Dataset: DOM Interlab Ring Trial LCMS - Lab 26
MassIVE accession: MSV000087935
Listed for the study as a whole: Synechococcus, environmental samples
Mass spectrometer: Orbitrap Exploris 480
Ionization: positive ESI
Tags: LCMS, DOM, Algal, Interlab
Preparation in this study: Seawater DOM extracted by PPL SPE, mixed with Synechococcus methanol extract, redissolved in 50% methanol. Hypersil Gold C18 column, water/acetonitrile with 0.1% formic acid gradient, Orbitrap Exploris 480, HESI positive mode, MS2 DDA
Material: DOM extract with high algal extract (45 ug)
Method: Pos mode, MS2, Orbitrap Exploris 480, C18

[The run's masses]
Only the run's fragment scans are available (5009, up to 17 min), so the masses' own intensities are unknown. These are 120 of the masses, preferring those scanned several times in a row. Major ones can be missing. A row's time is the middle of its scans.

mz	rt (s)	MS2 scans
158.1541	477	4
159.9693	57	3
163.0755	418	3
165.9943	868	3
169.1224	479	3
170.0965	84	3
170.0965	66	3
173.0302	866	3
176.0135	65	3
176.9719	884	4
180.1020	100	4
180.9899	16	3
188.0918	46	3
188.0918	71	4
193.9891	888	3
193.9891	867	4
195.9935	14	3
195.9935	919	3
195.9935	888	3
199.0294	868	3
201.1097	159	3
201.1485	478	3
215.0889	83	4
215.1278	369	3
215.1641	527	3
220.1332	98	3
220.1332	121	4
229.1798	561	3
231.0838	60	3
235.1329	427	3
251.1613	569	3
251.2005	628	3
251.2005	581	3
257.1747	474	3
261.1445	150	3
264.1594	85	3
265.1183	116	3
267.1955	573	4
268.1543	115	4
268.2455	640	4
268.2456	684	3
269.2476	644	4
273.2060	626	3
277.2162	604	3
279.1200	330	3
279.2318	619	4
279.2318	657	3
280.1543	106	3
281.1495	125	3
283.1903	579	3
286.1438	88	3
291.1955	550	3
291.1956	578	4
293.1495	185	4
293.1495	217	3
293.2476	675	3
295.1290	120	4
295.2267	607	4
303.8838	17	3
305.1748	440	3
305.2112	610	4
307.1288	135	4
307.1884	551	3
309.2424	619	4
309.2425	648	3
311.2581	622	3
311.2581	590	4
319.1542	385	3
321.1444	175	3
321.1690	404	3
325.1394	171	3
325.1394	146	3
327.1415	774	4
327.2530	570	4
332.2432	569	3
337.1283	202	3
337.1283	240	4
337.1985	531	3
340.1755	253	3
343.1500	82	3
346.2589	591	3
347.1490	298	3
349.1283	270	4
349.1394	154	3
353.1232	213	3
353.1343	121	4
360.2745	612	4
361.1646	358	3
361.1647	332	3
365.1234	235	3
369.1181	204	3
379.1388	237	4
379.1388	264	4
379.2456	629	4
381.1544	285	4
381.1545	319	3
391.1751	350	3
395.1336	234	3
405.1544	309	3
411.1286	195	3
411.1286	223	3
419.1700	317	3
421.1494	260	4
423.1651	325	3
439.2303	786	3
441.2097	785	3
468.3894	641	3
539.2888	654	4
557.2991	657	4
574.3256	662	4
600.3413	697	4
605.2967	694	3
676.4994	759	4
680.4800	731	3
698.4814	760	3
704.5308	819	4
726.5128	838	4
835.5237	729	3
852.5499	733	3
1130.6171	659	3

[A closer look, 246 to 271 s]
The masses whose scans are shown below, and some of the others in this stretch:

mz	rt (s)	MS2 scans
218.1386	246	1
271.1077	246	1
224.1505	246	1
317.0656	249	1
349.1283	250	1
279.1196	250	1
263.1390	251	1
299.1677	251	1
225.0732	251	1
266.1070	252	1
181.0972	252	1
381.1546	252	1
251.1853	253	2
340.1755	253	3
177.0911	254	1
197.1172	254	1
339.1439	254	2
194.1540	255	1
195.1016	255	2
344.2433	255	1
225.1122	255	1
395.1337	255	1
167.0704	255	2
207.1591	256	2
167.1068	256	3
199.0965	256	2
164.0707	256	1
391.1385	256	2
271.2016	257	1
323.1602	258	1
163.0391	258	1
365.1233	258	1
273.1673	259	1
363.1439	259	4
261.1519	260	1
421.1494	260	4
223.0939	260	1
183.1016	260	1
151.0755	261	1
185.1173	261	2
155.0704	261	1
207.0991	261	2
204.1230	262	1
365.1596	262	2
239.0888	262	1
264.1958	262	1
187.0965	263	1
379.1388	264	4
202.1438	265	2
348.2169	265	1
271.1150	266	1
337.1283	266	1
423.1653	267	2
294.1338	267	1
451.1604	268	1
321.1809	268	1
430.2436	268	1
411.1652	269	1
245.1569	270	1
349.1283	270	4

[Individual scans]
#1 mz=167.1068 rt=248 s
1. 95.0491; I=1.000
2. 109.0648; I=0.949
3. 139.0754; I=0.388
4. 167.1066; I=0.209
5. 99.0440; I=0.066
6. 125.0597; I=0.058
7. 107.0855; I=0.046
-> Ion formula C10H15O2+; adduct and structure open. Estimated probability 1.00.
Annotated peaks: 95.0491 C6H7O+ (C4H8O lost); 99.0440 C5H7O2+ (C5H8 lost); 107.0855 C8H11+ (C2H4O2 lost); 109.0648 C7H9O+ (C3H6O lost); 125.0597 C7H9O2+ (C3H6 lost); 139.0754 C8H11O2+ (C2H4 lost); 167.1066 C10H15O2+ (precursor)

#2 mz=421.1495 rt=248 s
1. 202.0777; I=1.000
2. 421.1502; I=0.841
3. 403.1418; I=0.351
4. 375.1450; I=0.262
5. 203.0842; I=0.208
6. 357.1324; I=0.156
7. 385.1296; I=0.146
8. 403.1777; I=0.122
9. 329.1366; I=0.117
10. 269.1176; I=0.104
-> Ion C21H25O9+, likely [M+H]+ of C21H24O9; structure open.

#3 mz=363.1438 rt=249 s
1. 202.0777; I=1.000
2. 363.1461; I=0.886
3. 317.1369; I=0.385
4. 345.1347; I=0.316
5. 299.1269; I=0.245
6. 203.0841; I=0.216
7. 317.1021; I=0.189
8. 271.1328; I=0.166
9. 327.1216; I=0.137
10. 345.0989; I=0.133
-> Mass differences fit 2 H2O to 327.1216, C2H6O to 317.1021, CH2O2 + H2O to 299.1269.

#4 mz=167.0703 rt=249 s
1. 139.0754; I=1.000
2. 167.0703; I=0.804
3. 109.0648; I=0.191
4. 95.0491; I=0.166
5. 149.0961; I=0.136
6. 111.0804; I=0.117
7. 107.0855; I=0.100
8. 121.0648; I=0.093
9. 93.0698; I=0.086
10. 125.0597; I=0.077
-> Ion formula C9H11O3+; adduct and structure open. Estimated probability 1.00.
Annotated peaks: 93.0698 C7H9+ (C2H2O3 lost); 95.0491 C6H7O+ (C3H4O2 lost); 109.0648 C7H9O+ (C2H2O2 lost); 111.0804 C7H11O+ (C2O2 lost); 121.0648 C8H9O+ (CH2O2 lost); 125.0597 C7H9O2+ (C2H2O lost); 139.0754 C8H11O2+ (CO lost); 167.0703 C9H11O3+ (precursor)

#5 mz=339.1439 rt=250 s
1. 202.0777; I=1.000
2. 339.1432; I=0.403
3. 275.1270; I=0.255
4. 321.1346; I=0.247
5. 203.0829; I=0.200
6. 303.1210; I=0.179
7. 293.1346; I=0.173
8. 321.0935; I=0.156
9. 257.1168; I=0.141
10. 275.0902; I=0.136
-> Ion C17H23O7+, likely [M+H]+ of C17H22O7; structure open. Estimated probability 0.91.
Annotated peaks: 257.1168 C16H17O3+; 275.1270 C16H19O4+ (CH2O2 + H2O lost); 339.1432 C17H23O7+ (precursor)

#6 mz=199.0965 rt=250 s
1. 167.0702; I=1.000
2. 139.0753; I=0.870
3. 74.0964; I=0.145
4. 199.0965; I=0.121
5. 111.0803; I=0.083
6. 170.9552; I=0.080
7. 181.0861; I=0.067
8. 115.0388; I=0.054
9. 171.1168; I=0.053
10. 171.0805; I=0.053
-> Ion C10H15O4+, likely [M+H]+ of C10H14O4; structure open. Estimated probability 0.92.
Annotated peaks: 111.0803 C7H11O+ (C3H4O3 lost); 115.0388 C5H7O3+ (C5H8O lost); 139.0753 C8H11O2+ (C2H4O2 lost); 167.0702 C9H11O3+ (CH4O lost); 181.0861 C10H13O3+ (H2O lost); 199.0965 C10H15O4+ (precursor)

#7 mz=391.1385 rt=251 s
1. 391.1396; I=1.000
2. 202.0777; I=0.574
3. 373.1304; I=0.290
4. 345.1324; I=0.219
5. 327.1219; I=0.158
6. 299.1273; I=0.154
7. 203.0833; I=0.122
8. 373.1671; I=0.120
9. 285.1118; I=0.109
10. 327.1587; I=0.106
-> Ion formula C20H23O8+; adduct and structure open. Estimated probability 0.99.
Annotated peaks: 285.1118 C17H17O4+; 299.1273 C18H19O4+ (C2H4O4 lost); 327.1219 C19H19O5+ (CH2O2 + H2O lost); 345.1324 C19H21O6+ (CH2O2 lost); 391.1396 C20H23O8+ (precursor)

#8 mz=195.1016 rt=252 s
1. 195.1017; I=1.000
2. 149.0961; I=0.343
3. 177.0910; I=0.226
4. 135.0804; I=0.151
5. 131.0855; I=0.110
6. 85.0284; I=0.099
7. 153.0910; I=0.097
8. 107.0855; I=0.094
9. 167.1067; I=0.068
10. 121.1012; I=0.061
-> Ion formula C11H15O3+; adduct and structure open. Estimated probability 1.00.
Annotated peaks: 85.0284 C4H5O2+; 107.0855 C8H11+ (C3H4O3 lost); 131.0855 C10H11+ (CH2O2 + H2O lost); 135.0804 C9H11O+ (C2H4O2 lost); 149.0961 C10H13O+ (CH2O2 lost); 153.0910 C9H13O2+ (C2H2O lost); 167.1067 C10H15O2+ (CO lost); 177.0910 C11H13O2+ (H2O lost); 195.1017 C11H15O3+ (precursor)

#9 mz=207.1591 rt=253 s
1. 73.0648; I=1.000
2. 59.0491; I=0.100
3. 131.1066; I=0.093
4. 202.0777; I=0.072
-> Ion C10H23O4+, likely [M+H]+ of C10H22O4; structure open. Estimated probability 0.96. Likely class: Organooxygen compounds.
Ranked candidates for C10H22O4 [M+H]+: COCC(C)OCC(C)OCC(C)O (44%); 2-[2-(2-methoxypropoxy)propoxy]propan-1-ol, COC(C)COC(C)COC(C)CO (4%); none of these (52%)
Annotated peaks: 59.0491 C3H7O+; 73.0648 C4H9O+; 131.1066 C7H15O2+ (C3H8O2 lost)

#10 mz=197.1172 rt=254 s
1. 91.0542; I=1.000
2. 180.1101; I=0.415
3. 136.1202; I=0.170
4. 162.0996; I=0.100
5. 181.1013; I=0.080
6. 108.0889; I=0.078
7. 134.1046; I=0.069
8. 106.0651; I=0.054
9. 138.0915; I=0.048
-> [M+H]+ of C11H16O3, probably Loliolide, CC1(C)CC(O)CC2(C)OC(=O)C=C12. Estimated probability 0.79. Likely class: Benzofurans. A better scan would help confirm this.
Ranked candidates for C11H16O3 [M+H]+: Loliolide, CC1(C)CC(O)CC2(C)OC(=O)C=C12 (79%); none of these (21%)
Annotated peaks: 91.0542 C7H7+

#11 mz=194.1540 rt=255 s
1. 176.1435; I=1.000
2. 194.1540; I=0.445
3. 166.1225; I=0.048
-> Tentative composition C12H20NO+. This spectrum alone may not be enough to confirm it. Estimated probability 0.81.
Ranked candidates for C12H19NO [M+H]+: Etafedrine, CCN(C)C(C)C(O)c1ccccc1 (21%); 2-(methylamino)-1-(4-propan-2-ylphenyl)ethanol, CNCC(O)c1ccc(C(C)C)cc1 (5%); none of these (74%)
Annotated peaks: 166.1225 C10H16NO+ (C2H4 lost); 176.1435 C12H18N+ (H2O lost); 194.1540 C12H20NO+ (precursor)

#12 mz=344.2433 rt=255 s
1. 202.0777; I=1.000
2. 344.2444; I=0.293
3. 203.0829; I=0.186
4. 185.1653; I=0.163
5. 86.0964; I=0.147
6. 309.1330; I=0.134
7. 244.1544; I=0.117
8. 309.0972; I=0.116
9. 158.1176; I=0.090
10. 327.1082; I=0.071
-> Tentative composition C18H34NO5+. This spectrum alone may not be enough to confirm it.

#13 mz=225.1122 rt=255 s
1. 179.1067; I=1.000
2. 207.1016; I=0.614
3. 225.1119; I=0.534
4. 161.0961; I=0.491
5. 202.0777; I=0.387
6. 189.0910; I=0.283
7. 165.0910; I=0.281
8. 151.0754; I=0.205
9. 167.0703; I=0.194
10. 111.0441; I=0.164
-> Ion C12H17O4+, likely [M+H]+ of C12H16O4; structure open. Estimated probability 0.88.
Annotated peaks: 111.0441 C6H7O2+; 151.0754 C9H11O2+ (C3H6O2 lost); 161.0961 C11H13O+ (CH2O2 + H2O lost); 165.0910 C10H13O2+ (C2H4O2 lost); 167.0703 C9H11O3+ (C3H6O lost); 179.1067 C11H15O2+ (CH2O2 lost); 189.0910 C12H13O2+ (2 H2O lost); 207.1016 C12H15O3+ (H2O lost); 225.1119 C12H17O4+ (precursor)

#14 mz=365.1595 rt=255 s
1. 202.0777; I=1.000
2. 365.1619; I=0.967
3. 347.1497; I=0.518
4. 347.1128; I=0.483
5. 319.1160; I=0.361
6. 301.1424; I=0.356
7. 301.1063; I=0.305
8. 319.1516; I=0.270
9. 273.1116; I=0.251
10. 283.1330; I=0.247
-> Mass differences fit H2O to 347.1497, CH2O2 + H2O to 301.1424.

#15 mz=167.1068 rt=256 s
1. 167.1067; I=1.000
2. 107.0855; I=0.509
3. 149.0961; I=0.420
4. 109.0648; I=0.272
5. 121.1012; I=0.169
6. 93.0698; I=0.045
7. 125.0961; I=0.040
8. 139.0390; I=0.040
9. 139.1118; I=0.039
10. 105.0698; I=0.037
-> Ion formula C10H15O2+; adduct and structure open. Estimated probability 1.00.
Annotated peaks: 93.0698 C7H9+ (C3H6O2 lost); 105.0698 C8H9+ (C2H6O2 lost); 107.0855 C8H11+ (C2H4O2 lost); 109.0648 C7H9O+ (C3H6O lost); 125.0961 C8H13O+ (C2H2O lost); 139.1118 C9H15O+ (CO lost); 149.0961 C10H13O+ (H2O lost); 167.1067 C10H15O2+ (precursor)

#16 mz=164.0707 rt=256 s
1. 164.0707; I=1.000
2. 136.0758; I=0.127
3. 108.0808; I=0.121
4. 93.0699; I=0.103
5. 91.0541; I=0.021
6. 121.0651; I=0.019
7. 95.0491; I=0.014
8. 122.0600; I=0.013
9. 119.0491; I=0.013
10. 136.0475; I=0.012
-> Ion formula C9H10NO2+; adduct and structure open. Possibly formed in the source. Estimated probability 1.00.
Annotated peaks: 91.0541 C7H7+ (C2H3NO2 lost); 93.0699 C7H9+ (C2HNO2 lost); 95.0491 C6H7O+ (C3H3NO lost); 108.0808 C7H10N+ (C2O2 lost); 119.0491 C8H7O+ (CH3NO lost); 121.0651 C8H9O+ (HNCO lost); 122.0600 C7H8NO+ (C2H2O lost); 136.0758 C8H10NO+ (CO lost); 164.0707 C9H10NO2+ (precursor)

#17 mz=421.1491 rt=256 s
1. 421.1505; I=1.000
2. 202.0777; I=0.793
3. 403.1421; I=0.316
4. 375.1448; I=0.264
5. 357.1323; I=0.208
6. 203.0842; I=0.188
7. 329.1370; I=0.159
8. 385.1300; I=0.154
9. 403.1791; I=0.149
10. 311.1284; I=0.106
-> Ion C21H25O9+, likely [M+H]+ of C21H24O9; structure open. Estimated probability 0.83.
Annotated peaks: 311.1284 C19H19O4+; 357.1323 C20H21O6+ (CH2O2 + H2O lost); 375.1448 C20H23O7+ (CH2O2 lost); 421.1505 C21H25O9+ (precursor)

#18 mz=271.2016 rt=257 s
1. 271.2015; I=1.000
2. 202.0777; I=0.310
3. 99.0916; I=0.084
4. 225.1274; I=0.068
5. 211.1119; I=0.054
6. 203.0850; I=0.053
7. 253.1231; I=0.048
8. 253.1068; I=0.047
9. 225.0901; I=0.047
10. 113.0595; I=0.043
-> By mass alone: 113.0595 C6H9O2+, 99.0916 C5H11N2+.

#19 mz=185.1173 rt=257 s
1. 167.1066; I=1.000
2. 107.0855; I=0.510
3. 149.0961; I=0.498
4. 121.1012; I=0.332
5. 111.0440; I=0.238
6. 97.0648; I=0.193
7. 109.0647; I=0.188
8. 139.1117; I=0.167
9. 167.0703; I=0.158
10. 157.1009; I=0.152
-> Ion formula C10H17O3+; adduct and structure open. Estimated probability 1.00.
Annotated peaks: 97.0648 C6H9O+ (C4H8O2 lost); 107.0855 C8H11+ (C2H6O3 lost); 109.0647 C7H9O+ (C3H8O2 lost); 111.0440 C6H7O2+ (C4H10O lost); 139.1117 C9H15O+ (CH2O2 lost); 149.0961 C10H13O+ (2 H2O lost); 167.1066 C10H15O2+ (H2O lost)

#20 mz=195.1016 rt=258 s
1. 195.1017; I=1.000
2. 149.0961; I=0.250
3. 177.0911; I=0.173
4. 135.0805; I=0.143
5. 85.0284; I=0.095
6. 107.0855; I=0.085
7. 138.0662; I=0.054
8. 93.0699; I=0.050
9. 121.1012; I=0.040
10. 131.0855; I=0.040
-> Ion formula C11H15O3+; adduct and structure open. Estimated probability 1.00.
Annotated peaks: 85.0284 C4H5O2+; 93.0699 C7H9+; 107.0855 C8H11+ (C3H4O3 lost); 131.0855 C10H11+ (CH2O2 + H2O lost); 135.0805 C9H11O+ (C2H4O2 lost); 149.0961 C10H13O+ (CH2O2 lost); 177.0911 C11H13O2+ (H2O lost); 195.1017 C11H15O3+ (precursor)

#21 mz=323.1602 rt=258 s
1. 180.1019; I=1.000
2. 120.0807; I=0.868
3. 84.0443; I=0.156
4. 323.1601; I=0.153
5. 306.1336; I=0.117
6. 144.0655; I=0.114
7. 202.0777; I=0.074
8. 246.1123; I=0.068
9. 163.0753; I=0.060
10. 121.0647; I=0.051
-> Ion formula C16H23N2O5+; adduct and structure open. Estimated probability 1.00. Likely class: Carboxylic acids and derivatives.
Annotated peaks: 84.0443 C4H6NO+; 120.0807 C8H10N+; 121.0647 C8H9O+; 144.0655 C6H10NO3+; 163.0753 C10H11O2+; 180.1019 C10H14NO2+; 246.1123 C14H16NO3+ (C2H7NO2 lost); 306.1336 C16H20NO5+ (NH3 lost); 323.1601 C16H23N2O5+ (precursor)

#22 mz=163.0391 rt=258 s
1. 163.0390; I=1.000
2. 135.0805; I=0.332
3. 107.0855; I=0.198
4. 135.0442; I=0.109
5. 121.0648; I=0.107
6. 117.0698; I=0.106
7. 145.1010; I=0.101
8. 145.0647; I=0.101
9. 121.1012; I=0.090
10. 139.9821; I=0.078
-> Ion C9H7O3+, likely [M+H]+ of C9H6O3; structure open.

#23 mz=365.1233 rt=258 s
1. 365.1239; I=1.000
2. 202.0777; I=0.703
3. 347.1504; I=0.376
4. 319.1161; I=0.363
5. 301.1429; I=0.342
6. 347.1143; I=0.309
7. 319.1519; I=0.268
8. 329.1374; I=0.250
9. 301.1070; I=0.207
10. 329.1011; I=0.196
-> Ion formula C18H21O8+; adduct and structure open. Estimated probability 0.99.
Annotated peaks: 301.1070 C17H17O5+ (CH2O2 + H2O lost); 329.1011 C18H17O6+ (2 H2O lost); 365.1239 C18H21O8+ (precursor)

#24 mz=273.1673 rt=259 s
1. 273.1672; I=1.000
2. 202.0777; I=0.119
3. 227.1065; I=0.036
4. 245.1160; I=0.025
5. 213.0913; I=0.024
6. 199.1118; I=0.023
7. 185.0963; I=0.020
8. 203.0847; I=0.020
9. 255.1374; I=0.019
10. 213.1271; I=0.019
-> Tentative composition C12H26NaO5+. Another ion of the same compound would help confirm this.

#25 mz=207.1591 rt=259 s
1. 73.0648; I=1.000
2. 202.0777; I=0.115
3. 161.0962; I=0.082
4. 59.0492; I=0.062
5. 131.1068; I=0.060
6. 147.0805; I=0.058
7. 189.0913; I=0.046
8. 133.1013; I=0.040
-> Ion C10H23O4+, likely [M+H]+ of C10H22O4; structure open. Estimated probability 0.87. Likely class: Organooxygen compounds. A better scan would help confirm this.
Ranked candidates for C10H22O4 [M+H]+: COCC(C)OCC(C)OCC(C)O (18%); 2-[2-(2-methoxypropoxy)propoxy]propan-1-ol, COC(C)COC(C)COC(C)CO (3%); none of these (79%)
Annotated peaks: 59.0492 C3H7O+; 73.0648 C4H9O+; 131.1068 C7H15O2+ (C3H8O2 lost)

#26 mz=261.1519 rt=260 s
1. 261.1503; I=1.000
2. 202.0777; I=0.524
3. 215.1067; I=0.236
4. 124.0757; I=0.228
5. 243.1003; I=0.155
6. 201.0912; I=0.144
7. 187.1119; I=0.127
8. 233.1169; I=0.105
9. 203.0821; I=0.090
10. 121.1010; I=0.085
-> Probably not a sample metabolite as such: calcium adduct ion, CaC15H25O+. Estimated probability 0.63.

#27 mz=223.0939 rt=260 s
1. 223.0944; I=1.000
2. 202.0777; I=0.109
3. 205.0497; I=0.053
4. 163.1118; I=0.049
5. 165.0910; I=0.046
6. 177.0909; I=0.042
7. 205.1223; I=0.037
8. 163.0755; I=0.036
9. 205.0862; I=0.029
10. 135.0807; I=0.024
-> Ion C10H16NaO4+, likely [M+Na]+ of C10H16O4; structure open.

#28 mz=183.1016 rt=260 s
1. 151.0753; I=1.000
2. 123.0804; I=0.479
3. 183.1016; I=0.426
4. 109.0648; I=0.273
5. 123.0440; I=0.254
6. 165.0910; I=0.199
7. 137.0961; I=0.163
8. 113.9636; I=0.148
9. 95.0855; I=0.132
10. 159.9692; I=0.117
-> Ion formula C10H15O3+; adduct and structure open. Estimated probability 0.98.
Annotated peaks: 95.0855 C7H11+ (C3H4O3 lost); 109.0648 C7H9O+ (C3H6O2 lost); 123.0440 C7H7O2+ (C3H8O lost); 137.0961 C9H13O+ (CH2O2 lost); 151.0753 C9H11O2+ (CH4O lost); 165.0910 C10H13O2+ (H2O lost); 183.1016 C10H15O3+ (precursor)

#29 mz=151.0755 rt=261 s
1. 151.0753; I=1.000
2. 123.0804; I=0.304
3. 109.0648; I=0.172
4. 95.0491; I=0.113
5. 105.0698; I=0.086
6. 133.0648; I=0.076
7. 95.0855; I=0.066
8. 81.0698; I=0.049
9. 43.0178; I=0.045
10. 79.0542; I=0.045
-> Ion formula C9H11O2+; adduct and structure open. Estimated probability 1.00.
Annotated peaks: 43.0178 C2H3O+; 79.0542 C6H7+ (C3H4O2 lost); 81.0698 C6H9+ (C3H2O2 lost); 95.0491 C6H7O+ (C3H4O lost); 95.0855 C7H11+ (C2O2 lost); 105.0698 C8H9+ (CH2O2 lost); 109.0648 C7H9O+ (C2H2O lost); 133.0648 C9H9O+ (H2O lost); 151.0753 C9H11O2+ (precursor)

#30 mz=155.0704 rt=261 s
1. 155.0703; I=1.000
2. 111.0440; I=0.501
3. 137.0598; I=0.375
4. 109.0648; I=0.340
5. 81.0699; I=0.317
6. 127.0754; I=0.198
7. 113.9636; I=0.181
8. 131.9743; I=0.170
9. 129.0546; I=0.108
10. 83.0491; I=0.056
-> Ion formula C8H11O3+; adduct and structure open. Estimated probability 1.00.
Annotated peaks: 81.0699 C6H9+ (C2H2O3 lost); 83.0491 C5H7O+ (C3H4O2 lost); 109.0648 C7H9O+ (CH2O2 lost); 111.0440 C6H7O2+ (C2H4O lost); 127.0754 C7H11O2+ (CO lost); 129.0546 C6H9O3+ (C2H2 lost); 137.0598 C8H9O2+ (H2O lost); 155.0703 C8H11O3+ (precursor)

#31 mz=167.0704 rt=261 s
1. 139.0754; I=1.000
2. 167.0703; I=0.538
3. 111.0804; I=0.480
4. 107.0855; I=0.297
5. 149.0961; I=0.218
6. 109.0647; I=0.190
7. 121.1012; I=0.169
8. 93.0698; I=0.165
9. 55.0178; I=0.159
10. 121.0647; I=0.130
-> Ion formula C9H11O3+; adduct and structure open. Estimated probability 1.00.
Annotated peaks: 55.0178 C3H3O+; 93.0698 C7H9+ (C2H2O3 lost); 109.0647 C7H9O+ (C2H2O2 lost); 111.0804 C7H11O+ (C2O2 lost); 121.0647 C8H9O+ (CH2O2 lost); 139.0754 C8H11O2+ (CO lost); 167.0703 C9H11O3+ (precursor)

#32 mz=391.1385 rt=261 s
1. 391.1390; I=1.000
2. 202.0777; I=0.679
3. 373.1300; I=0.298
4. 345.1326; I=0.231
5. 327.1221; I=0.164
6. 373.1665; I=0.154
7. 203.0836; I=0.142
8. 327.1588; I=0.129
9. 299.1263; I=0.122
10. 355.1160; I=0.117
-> Ion formula C20H23O8+; adduct and structure open. Estimated probability 0.99.
Annotated peaks: 327.1221 C19H19O5+ (CH2O2 + H2O lost); 345.1326 C19H21O6+ (CH2O2 lost); 391.1390 C20H23O8+ (precursor)

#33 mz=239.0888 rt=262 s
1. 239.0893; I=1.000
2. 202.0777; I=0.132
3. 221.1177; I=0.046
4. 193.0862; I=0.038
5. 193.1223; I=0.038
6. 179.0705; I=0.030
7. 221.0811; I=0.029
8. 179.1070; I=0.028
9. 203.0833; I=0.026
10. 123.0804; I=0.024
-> Tentative composition C10H16NaO5+.

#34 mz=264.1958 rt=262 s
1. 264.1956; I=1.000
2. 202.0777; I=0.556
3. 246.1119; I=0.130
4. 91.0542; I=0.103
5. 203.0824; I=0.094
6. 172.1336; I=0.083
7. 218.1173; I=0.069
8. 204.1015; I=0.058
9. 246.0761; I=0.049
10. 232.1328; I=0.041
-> Ion C16H26NO2+, likely [M]+ of C16H26NO2; structure open.

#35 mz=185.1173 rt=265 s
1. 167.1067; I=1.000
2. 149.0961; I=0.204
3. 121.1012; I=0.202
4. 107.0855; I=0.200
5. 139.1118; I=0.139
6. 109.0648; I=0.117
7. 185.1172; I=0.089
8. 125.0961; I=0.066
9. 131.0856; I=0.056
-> Ion C10H17O3+, likely [M+H]+ of C10H16O3; structure open. Estimated probability 0.84.
Annotated peaks: 107.0855 C8H11+ (C2H6O3 lost); 109.0648 C7H9O+ (C3H8O2 lost); 125.0961 C8H13O+ (C2H4O2 lost); 131.0856 C10H11+ (3 H2O lost); 139.1118 C9H15O+ (CH2O2 lost); 149.0961 C10H13O+ (2 H2O lost); 167.1067 C10H15O2+ (H2O lost); 185.1172 C10H17O3+ (precursor)

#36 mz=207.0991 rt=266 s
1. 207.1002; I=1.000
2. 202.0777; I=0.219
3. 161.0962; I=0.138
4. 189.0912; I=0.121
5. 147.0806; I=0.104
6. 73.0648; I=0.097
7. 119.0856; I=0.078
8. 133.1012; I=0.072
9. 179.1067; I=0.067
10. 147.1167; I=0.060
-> Appears at about the same time as scan 35, and together they fit one molecule, C10H16O3, as [M+H]+ there and [M+Na]+ here. That would make the ion C10H16NaO3+.

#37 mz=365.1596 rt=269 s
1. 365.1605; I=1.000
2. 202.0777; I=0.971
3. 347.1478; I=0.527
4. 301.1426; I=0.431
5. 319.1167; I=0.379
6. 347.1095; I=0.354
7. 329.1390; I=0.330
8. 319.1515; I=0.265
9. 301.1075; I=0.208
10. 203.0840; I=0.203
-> Ion C19H25O7+, likely [M+H]+ of C19H24O7; structure open. Estimated probability 0.90.
Annotated peaks: 301.1075 C17H17O5+; 301.1426 C18H21O4+ (CH2O2 + H2O lost); 319.1167 C17H19O6+ (C2H6O lost); 329.1390 C19H21O5+ (2 H2O lost); 365.1605 C19H25O7+ (precursor)

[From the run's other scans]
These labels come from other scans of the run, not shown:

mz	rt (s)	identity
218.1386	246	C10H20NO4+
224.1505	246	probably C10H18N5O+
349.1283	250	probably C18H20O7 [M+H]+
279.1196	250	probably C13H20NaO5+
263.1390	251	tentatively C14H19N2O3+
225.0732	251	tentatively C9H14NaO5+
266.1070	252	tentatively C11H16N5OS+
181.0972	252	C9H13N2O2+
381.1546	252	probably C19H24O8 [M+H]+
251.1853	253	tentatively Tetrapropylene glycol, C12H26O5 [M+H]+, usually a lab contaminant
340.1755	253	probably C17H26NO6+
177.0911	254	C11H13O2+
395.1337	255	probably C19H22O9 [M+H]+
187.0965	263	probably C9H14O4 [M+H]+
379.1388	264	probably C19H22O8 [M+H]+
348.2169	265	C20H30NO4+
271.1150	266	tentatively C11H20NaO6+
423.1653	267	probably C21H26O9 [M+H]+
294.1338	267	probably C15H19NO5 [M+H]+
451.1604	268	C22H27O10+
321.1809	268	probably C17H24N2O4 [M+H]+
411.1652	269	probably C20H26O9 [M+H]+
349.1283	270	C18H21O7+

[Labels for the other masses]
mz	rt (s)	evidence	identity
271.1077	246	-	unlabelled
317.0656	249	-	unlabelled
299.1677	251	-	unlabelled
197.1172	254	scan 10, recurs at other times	likely Loliolide, C11H16O3 [M+H]+ (perhaps background, or a peak's tail)
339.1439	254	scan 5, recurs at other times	probably C17H22O7 [M+H]+ (perhaps background, or a peak's tail)
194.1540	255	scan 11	tentatively C12H20NO+
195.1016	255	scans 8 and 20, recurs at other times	C11H15O3+ (perhaps background, or a peak's tail)
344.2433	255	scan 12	tentatively C18H34NO5+
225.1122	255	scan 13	probably C12H16O4 [M+H]+
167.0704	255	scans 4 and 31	C9H11O3+
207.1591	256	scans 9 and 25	probably C10H22O4 [M+H]+
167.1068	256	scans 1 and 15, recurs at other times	C10H15O2+ (perhaps background, or a peak's tail)
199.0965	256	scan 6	probably C10H14O4 [M+H]+
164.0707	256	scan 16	C9H10NO2+
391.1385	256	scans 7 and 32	C20H23O8+
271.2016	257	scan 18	unlabelled
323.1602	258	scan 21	C16H23N2O5+
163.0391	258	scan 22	probably C9H6O3 [M+H]+
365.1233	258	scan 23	C18H21O8+
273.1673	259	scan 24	tentatively C12H26NaO5+
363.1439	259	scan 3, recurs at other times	unlabelled (perhaps background, or a peak's tail)
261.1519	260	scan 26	probably a calcium adduct ion
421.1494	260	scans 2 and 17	probably C21H24O9 [M+H]+
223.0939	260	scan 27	probably C10H16O4 [M+Na]+
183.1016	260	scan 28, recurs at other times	C10H15O3+ (perhaps background, or a peak's tail)
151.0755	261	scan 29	C9H11O2+
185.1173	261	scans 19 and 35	probably C10H16O3 [M+H]+
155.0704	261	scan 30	C8H11O3+
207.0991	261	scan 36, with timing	probably [M+Na]+ of the molecule that gives 185.1173 (C10H16O3)
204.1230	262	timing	probably [M+NH4]+ of the molecule that gives 187.0965 (C9H14O4)
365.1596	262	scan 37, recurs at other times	probably C19H24O7 [M+H]+ (perhaps background, or a peak's tail)
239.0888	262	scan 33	tentatively C10H16NaO5+
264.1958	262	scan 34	probably C16H26NO2 [M]+
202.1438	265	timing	probably [M+NH4]+ of the molecule that gives 185.1173 (C10H16O3)
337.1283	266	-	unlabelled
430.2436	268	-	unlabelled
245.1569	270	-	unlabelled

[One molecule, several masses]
- At 261 s, 3 masses probably come from one molecule, C10H16O3: 185.1173 [M+H]+, 207.0991 [M+Na]+ and 202.1438 [M+NH4]+.
- At 263 s, 2 masses probably come from one molecule, C9H14O4: 187.0965 [M+H]+ and 204.1230 [M+NH4]+.